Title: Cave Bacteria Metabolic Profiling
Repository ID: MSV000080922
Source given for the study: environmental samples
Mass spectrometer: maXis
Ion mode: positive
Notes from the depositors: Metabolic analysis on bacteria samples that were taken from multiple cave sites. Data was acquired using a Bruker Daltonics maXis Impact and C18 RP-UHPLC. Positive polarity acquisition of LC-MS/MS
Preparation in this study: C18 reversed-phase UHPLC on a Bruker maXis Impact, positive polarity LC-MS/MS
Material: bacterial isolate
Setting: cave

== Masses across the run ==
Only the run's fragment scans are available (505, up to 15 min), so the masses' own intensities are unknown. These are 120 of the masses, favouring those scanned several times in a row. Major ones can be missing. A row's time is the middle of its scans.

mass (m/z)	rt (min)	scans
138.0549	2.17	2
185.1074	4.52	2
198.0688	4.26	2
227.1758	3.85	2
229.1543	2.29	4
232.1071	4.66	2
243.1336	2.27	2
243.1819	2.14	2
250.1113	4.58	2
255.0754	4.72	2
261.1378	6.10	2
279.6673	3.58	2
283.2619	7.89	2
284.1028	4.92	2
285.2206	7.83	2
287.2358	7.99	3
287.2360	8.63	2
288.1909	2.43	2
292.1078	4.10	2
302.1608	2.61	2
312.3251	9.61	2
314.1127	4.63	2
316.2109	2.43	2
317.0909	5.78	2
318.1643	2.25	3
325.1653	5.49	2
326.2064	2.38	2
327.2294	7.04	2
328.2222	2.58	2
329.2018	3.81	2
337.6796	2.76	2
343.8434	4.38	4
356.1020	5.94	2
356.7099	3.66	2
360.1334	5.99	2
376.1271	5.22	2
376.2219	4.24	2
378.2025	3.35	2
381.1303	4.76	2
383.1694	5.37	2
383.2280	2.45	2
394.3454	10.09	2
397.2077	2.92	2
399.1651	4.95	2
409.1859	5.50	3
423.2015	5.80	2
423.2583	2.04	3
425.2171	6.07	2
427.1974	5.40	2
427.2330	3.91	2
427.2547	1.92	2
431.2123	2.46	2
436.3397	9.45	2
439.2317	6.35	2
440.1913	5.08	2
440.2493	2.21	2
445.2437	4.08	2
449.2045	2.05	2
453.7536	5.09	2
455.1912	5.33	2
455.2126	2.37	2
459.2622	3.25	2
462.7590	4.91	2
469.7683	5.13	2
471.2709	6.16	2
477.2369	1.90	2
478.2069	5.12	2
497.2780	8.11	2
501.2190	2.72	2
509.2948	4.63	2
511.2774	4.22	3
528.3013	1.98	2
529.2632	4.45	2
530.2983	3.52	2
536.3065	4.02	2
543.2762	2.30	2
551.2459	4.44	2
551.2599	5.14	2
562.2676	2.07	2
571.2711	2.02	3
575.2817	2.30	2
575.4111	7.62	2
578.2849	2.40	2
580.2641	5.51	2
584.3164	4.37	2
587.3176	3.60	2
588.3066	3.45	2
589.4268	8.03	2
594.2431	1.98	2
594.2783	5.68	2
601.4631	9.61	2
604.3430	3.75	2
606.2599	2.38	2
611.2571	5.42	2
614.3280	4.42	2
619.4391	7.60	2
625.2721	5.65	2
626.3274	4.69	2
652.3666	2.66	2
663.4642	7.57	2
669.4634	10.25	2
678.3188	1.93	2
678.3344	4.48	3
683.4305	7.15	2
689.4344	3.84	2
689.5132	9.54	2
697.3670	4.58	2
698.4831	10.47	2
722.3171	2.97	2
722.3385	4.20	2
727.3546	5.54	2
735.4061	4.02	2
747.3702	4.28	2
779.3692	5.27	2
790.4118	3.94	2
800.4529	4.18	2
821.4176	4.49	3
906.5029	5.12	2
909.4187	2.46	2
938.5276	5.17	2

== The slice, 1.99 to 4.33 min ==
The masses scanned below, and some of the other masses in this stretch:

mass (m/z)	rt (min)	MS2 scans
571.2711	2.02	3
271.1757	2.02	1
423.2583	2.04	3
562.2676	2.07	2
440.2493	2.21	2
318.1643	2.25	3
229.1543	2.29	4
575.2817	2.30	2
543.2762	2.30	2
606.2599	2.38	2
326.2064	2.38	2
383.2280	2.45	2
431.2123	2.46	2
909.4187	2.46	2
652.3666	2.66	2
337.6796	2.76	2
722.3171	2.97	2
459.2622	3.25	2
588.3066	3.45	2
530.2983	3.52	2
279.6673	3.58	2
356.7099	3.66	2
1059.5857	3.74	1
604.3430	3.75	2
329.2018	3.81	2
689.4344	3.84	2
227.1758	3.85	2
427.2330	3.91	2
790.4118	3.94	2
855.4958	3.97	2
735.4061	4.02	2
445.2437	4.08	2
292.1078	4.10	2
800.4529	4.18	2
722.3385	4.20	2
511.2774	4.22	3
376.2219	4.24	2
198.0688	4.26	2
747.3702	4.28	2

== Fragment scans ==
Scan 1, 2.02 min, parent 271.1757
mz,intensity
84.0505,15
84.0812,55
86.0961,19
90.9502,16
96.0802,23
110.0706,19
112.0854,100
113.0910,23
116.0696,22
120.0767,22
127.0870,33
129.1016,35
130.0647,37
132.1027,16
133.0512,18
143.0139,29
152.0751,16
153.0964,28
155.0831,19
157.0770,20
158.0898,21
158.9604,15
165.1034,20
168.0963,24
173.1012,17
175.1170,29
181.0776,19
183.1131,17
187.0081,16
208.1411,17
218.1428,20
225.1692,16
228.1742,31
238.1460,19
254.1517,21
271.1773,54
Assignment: Level 4: C12H22N4O3 | [M+H]+.
Assigned peaks:
- 271.1773 precursor
- 254.1517 C12H20N3O3+
- 225.1692 C11H21N4O+
- 183.1131 C9H15N2O2+
- 165.1034 C9H13N2O+
- 157.0770 C10H9N2+
- 155.0831 C7H11N2O2+
- 133.0512 C6H5N4+
- 132.1027 C6H14NO2+
- 130.0647 C9H8N+
- 129.1016 C6H13N2O+
- 127.0870 C6H11N2O+
- 120.0767 C3H10N3O2+
- 116.0696 C5H10NO2+
- 112.0854 C5H10N3+
- 110.0706 C5H8N3+
- 96.0802 C6H10N+
- 86.0961 C5H12N+
- 84.0812 C5H10N+

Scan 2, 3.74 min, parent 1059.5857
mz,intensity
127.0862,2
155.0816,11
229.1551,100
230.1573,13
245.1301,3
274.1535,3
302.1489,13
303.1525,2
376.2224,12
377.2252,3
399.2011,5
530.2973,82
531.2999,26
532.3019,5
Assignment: Ion formula C54H79N10O12+; adduct and structure open. Class: Polypeptides.
Assigned peaks:
- 229.1551 C11H21N2O3+
- 155.0816 C7H11N2O2+

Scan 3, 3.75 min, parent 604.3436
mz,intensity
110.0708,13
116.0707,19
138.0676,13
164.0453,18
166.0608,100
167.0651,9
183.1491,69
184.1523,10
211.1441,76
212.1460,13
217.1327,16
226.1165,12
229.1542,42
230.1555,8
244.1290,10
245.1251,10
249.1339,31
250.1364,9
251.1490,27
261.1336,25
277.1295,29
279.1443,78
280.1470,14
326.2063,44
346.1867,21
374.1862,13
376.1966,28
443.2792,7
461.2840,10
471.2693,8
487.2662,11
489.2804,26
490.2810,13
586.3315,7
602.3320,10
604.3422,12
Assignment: Ion C29H46N7O7+, likely [M+H]+ of C29H45N7O7; structure open. Class: Polypeptides.
Assigned peaks:
- 604.3422 precursor
- 586.3315 C29H44N7O6+
- 461.2840 C23H37N6O4+
- 374.1862 C18H24N5O4+
- 245.1251 C9H17N4O4+
- 229.1542 C11H21N2O3+
- 217.1327 C13H17N2O+
- 211.1441 C11H19N2O2+
- 183.1491 C10H19N2O+
- 166.0608 C7H8N3O2+
- 164.0453 C7H6N3O2+
- 116.0707 C5H10NO2+
- 110.0708 C5H8N3+

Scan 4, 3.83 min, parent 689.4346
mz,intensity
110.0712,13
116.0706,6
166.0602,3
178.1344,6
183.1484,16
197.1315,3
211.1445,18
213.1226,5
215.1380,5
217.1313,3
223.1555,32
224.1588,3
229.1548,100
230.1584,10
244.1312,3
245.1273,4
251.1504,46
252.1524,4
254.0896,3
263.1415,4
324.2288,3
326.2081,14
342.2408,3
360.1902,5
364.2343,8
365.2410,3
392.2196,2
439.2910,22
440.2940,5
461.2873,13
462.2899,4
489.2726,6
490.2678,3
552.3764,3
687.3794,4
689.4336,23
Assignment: Tentatively CC(C)CC(NC(=O)C1CCCN1C(=O)C(CC(C)C)NC(=O)C1CCCN1C(=O)C(CC(C)C)NC(=O)C(N)Cc1cnc[nH]1)C(=O)O or a related isomer (C34H56N8O7, [M+H]+).
Assigned peaks:
- 689.4336 precursor
- 211.1445 C11H19N2O2+
- 183.1484 C10H19N2O+
- 178.1344 C10H16N3+
- 116.0706 C5H10NO2+
- 110.0712 C5H8N3+
Possible structures for C34H56N8O7 [M+H]+ (probability):
- CC(C)CC(NC(=O)C1CCCN1C(=O)C(CC(C)C)NC(=O)C1CCCN1C(=O)C(CC(C)C)NC(=O)C(N)Cc1cnc[nH]1)C(=O)O, p=31%
- CC(C)CC(N)C(=O)NC(Cc1cnc[nH]1)C(=O)NC(CC(C)C)C(=O)N1CCCC1C(=O)NC(CC(C)C)C(=O)N1CCCC1C(=O)O, p=4%
- something else, p=65%

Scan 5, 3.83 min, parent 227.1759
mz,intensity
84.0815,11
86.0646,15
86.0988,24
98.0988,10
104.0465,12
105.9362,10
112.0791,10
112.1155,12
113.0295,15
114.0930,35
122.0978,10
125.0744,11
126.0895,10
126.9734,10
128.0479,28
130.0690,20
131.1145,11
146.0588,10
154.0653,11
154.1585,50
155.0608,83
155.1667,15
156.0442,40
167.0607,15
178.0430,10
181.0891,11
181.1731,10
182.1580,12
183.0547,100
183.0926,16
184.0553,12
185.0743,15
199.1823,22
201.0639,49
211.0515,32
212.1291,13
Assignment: Best ion formula, uncertain: C12H23N2O2+. A better scan would help confirm this. Some main peaks are unassigned, so the spectrum may be mixed.

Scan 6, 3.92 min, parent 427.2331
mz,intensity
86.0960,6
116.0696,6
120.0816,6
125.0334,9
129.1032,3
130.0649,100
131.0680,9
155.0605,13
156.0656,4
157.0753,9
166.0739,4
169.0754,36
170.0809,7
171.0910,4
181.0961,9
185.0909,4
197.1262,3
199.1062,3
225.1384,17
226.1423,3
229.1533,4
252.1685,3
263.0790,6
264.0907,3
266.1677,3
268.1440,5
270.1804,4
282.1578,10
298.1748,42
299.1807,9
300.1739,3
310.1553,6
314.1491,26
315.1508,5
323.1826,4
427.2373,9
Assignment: Low-mass fragments fit 116.0696 C5H10NO2+, 86.0960 C5H12N+. Candidate ion formulas, none certain: C23H31N4O4+, score 0.18. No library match.

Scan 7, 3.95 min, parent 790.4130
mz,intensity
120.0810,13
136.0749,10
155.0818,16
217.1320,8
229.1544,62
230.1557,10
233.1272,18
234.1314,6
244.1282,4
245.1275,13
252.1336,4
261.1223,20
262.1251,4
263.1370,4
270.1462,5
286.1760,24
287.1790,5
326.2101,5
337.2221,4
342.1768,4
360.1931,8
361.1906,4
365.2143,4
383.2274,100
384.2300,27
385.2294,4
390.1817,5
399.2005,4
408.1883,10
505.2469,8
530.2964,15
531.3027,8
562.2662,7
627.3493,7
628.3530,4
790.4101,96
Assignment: [M+H]+ of C41H55N7O9; probably CCC(C)C(NC(=O)C1CCCN1C(=O)CNC(=O)C1CCCN1C(=O)C(Cc1ccccc1)NC(=O)C1CCCN1C(=O)C(N)Cc1ccc(O)cc1)C(=O)O or a near isomer.
Assigned peaks:
- 790.4101 precursor
- 252.1336 C12H18N3O3+
- 229.1544 C11H21N2O3+
- 155.0818 C7H11N2O2+
- 136.0749 C8H10NO+
- 120.0810 C8H10N+

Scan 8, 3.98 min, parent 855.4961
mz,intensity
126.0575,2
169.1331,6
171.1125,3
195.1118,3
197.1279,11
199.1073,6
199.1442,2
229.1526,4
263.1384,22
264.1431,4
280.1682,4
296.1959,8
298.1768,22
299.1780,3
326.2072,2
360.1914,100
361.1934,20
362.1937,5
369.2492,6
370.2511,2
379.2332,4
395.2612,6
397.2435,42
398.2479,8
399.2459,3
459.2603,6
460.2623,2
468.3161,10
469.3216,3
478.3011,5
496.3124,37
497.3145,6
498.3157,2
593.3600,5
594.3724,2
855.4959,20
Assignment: Tentatively CC(C)C(NC(=O)C(NC(=O)C1CCCN1C(=O)C(N)C(C)O)C(C)C)C(=O)NC(C(=O)N1CCCC1C(=O)N1CCCC1C(=O)NC(Cc1ccccc1)C(=O)O)C(C)C or a related isomer (C43H66N8O10, [M+H]+). Class: Polypeptides.
Assigned peaks:
- 855.4959 precursor
- 169.1331 C9H17N2O+

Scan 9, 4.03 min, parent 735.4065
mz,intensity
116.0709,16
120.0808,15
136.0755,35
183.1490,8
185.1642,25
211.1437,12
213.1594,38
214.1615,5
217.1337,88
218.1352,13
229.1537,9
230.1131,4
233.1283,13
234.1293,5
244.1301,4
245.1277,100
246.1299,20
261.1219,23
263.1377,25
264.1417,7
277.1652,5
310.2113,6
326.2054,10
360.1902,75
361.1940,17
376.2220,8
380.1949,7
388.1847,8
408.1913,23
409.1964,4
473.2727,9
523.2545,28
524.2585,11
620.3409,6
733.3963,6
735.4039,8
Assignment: Tentatively CC(C)CC(N)C(=O)NC(C(=O)NC(Cc1ccc(O)cc1)C(=O)N1CCCC1C(=O)NC(Cc1ccccc1)C(=O)N1CCCC1C(=O)O)C(C)C or a related isomer (C39H54N6O8, [M+H]+). Class: Polypeptides.
Assigned peaks:
- 735.4039 precursor
- 620.3409 C34H46N5O6+
- 245.1277 C14H17N2O2+
- 244.1301 C10H18N3O4+
- 233.1283 C13H17N2O2+
- 230.1131 C9H16N3O4+
- 229.1537 C11H21N2O3+
- 217.1337 C13H17N2O+
- 213.1594 C11H21N2O2+
- 211.1437 C11H19N2O2+
- 185.1642 C10H21N2O+
- 183.1490 C10H19N2O+
- 136.0755 C8H10NO+
- 120.0808 C8H10N+
- 116.0709 C5H10NO2+
Possible structures for C39H54N6O8 [M+H]+ (probability):
- CC(C)CC(N)C(=O)NC(C(=O)NC(Cc1ccc(O)cc1)C(=O)N1CCCC1C(=O)NC(Cc1ccccc1)C(=O)N1CCCC1C(=O)O)C(C)C, p=38%
- CCC(C)C(NC(=O)C(N)C(C)C)C(=O)NC(Cc1ccc(O)cc1)C(=O)N1CCCC1C(=O)NC(Cc1ccccc1)C(=O)N1CCCC1C(=O)O (in silico), p=3%
- something else, p=59%

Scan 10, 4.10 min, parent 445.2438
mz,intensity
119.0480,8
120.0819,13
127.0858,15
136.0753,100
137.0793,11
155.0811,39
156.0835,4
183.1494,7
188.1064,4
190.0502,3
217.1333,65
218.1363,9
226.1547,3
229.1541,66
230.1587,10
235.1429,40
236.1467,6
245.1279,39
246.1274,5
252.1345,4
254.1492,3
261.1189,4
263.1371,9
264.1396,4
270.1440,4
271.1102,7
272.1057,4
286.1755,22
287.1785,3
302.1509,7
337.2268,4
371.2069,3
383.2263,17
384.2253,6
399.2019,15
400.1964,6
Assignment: Mass differences fit C2H6O to 399.2019. Candidate ion formulas, none certain: C23H33N4O5+, score 0.09. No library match.

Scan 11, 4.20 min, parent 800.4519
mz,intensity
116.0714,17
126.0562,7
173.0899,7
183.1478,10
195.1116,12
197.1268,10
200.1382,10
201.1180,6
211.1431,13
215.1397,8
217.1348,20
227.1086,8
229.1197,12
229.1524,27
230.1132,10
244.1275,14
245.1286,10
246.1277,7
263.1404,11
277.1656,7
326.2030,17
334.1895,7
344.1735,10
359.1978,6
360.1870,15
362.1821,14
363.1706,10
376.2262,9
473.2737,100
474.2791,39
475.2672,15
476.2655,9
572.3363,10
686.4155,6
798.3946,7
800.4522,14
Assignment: Ion C40H62N7O10+, likely [M+H]+ of C40H61N7O10; structure open. Class: Polypeptides.
Assigned peaks:
- 800.4522 precursor
- 326.2030 C11H28N5O6+
- 246.1277 C18H16N+
- 245.1286 C14H17N2O2+
- 229.1524 C11H21N2O3+
- 217.1348 C13H17N2O+
- 215.1397 C10H19N2O3+
- 211.1431 C11H19N2O2+
- 126.0562 C6H8NO2+
- 116.0714 C5H10NO2+

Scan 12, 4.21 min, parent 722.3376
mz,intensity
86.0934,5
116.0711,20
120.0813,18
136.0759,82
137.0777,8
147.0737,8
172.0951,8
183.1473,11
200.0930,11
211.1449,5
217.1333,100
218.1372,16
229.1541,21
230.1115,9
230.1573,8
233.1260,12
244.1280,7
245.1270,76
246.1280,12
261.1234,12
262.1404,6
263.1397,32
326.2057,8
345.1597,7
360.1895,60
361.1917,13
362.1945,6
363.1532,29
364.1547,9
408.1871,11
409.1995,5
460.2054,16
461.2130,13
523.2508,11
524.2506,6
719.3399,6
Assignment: Ion C37H48N5O10+, likely [M+H]+ of C37H47N5O10; structure open.
Assigned peaks:
- 263.1397 C14H19N2O3+
- 262.1404 C10H20N3O5+
- 261.1234 C14H17N2O3+
- 229.1541 C11H21N2O3+
- 217.1333 C13H17N2O+
- 211.1449 C11H19N2O2+
- 136.0759 C8H10NO+
- 120.0813 C8H10N+
- 116.0711 C5H10NO2+

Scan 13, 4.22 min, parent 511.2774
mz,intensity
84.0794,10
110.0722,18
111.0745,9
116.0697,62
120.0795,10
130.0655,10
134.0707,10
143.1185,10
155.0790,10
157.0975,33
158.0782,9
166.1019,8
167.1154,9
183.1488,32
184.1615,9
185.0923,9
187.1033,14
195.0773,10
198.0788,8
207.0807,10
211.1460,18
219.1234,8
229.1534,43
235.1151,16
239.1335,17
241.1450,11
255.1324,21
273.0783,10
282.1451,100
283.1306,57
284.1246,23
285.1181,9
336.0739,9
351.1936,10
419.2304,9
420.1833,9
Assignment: Best ion formula, uncertain: C24H39N4O8+. A better scan would help confirm this.
Assigned peaks:
- 419.2304 C21H31N4O5+
- 285.1181 C11H17N4O5+
- 284.1246 C12H18N3O5+
- 283.1306 C13H19N2O5+
- 282.1451 C13H20N3O4+
- 239.1335 C7H19N4O5+
- 235.1151 C10H19O6+
- 229.1534 C11H21N2O3+
- 207.0807 C15H11O+
- 195.0773 C9H11N2O3+
- 185.0923 C8H13N2O3+
- 183.1488 C10H19N2O+
- 167.1154 C4H15N4O3+
- 157.0975 C7H13N2O2+
- 143.1185 C7H15N2O+
- 134.0707 C7H8N3+
- 130.0655 C9H8N+
- 120.0795 C8H10N+
- 116.0697 C5H10NO2+
- 110.0722 C5H8N3+
- 84.0794 C5H10N+

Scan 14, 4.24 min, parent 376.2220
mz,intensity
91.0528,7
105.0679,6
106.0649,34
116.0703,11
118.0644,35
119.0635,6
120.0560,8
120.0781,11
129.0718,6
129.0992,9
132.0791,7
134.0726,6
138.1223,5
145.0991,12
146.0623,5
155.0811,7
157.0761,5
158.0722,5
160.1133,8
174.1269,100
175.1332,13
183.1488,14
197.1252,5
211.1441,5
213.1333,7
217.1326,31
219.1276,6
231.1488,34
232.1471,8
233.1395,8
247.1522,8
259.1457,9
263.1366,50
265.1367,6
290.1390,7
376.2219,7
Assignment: Best ion formula, uncertain: C20H30N3O4+. Class: Carboxylic acids and derivatives. A better scan would help confirm this.
Assigned peaks:
- 376.2219 precursor
- 290.1390 C16H20NO4+
- 265.1367 C17H17N2O+
- 263.1366 C14H19N2O3+
- 259.1457 C15H19N2O2+
- 232.1471 C13H18N3O+
- 231.1488 C14H19N2O+
- 217.1326 C13H17N2O+
- 211.1441 C11H19N2O2+
- 183.1488 C10H19N2O+
- 175.1332 C9H19O3+
- 174.1269 C12H16N+
- 160.1133 C11H14N+
- 158.0722 C9H8N3+
- 157.0761 C10H9N2+
- 155.0811 C7H11N2O2+
- 145.0991 C6H13N2O2+
- 132.0791 C9H10N+
- 129.0718 C10H9+
- 120.0560 C6H6N3+
- 118.0644 C8H8N+
- 116.0703 C5H10NO2+
- 106.0649 C7H8N+
- 91.0528 C7H7+

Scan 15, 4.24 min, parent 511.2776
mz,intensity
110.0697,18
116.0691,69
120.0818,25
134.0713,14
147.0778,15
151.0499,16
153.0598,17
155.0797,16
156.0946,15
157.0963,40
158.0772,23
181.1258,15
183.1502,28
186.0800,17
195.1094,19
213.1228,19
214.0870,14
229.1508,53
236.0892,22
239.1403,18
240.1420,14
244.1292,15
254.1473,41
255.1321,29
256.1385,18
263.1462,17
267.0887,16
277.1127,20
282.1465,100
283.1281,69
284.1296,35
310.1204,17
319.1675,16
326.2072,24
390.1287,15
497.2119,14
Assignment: Low-mass fragments fit 116.0691 C5H10NO2+. No formula scored well. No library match.

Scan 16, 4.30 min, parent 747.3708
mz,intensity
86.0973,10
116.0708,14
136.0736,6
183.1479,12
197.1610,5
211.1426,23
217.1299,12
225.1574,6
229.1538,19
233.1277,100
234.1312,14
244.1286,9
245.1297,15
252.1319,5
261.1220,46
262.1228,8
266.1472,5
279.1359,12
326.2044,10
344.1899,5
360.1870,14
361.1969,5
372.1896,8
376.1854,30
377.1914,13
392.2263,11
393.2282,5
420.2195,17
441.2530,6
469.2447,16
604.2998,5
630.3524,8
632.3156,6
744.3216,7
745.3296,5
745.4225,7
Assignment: Ion C39H51N6O9+, likely [M+H]+ of C39H50N6O9; structure open. Class: Polypeptides. A better scan would help confirm this.
Assigned peaks:
- 360.1870 C14H26N5O6+
- 245.1297 C14H17N2O2+
- 244.1286 C10H18N3O4+
- 233.1277 C13H17N2O2+
- 229.1538 C11H21N2O3+
- 217.1299 C8H17N4O3+
- 116.0708 C5H10NO2+
- 86.0973 C5H12N+

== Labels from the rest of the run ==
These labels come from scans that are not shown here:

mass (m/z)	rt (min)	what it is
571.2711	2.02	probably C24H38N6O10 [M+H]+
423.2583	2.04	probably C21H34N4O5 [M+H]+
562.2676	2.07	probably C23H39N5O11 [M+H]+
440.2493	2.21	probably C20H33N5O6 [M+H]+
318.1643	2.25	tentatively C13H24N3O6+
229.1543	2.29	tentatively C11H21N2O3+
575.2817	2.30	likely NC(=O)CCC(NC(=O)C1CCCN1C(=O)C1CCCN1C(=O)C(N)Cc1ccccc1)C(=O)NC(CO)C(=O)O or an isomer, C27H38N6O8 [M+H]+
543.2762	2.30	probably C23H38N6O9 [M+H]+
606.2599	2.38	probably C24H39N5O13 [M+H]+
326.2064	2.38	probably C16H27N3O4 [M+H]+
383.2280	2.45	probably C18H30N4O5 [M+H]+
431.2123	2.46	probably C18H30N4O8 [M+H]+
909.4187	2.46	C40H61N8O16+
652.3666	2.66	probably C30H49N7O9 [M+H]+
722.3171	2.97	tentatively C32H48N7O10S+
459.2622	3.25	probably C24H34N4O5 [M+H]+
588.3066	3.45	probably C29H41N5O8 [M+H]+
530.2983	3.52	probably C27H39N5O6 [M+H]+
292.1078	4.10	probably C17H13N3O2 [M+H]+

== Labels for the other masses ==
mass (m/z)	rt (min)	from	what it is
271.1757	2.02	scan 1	probably C12H22N4O3 [M+H]+
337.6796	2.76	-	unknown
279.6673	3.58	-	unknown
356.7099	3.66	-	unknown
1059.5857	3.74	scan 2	C54H79N10O12+
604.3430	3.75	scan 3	probably C29H45N7O7 [M+H]+
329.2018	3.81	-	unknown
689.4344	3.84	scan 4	tentatively CC(C)CC(NC(=O)C1CCCN1C(=O)C(CC(C)C)NC(=O)C1CCCN1C(=O)C(CC(C)C)NC(=O)C(N)Cc1cnc[nH]1)C(=O)O or an isomer, C34H56N8O7 [M+H]+
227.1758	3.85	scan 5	tentatively C12H23N2O2+ (the spectrum may be mixed)
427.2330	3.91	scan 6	unknown
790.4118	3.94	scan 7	likely CCC(C)C(NC(=O)C1CCCN1C(=O)CNC(=O)C1CCCN1C(=O)C(Cc1ccccc1)NC(=O)C1CCCN1C(=O)C(N)Cc1ccc(O)cc1)C(=O)O or an isomer, C41H55N7O9 [M+H]+
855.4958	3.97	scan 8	tentatively CC(C)C(NC(=O)C(NC(=O)C1CCCN1C(=O)C(N)C(C)O)C(C)C)C(=O)NC(C(=O)N1CCCC1C(=O)N1CCCC1C(=O)NC(Cc1ccccc1)C(=O)O)C(C)C or an isomer, C43H66N8O10 [M+H]+
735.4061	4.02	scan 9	tentatively CC(C)CC(N)C(=O)NC(C(=O)NC(Cc1ccc(O)cc1)C(=O)N1CCCC1C(=O)NC(Cc1ccccc1)C(=O)N1CCCC1C(=O)O)C(C)C or an isomer, C39H54N6O8 [M+H]+
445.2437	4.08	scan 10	unknown
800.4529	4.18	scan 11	probably C40H61N7O10 [M+H]+
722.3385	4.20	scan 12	probably C37H47N5O10 [M+H]+
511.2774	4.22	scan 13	tentatively C24H39N4O8+
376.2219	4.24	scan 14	tentatively C20H30N3O4+
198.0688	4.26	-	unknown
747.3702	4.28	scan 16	probably C39H50N6O9 [M+H]+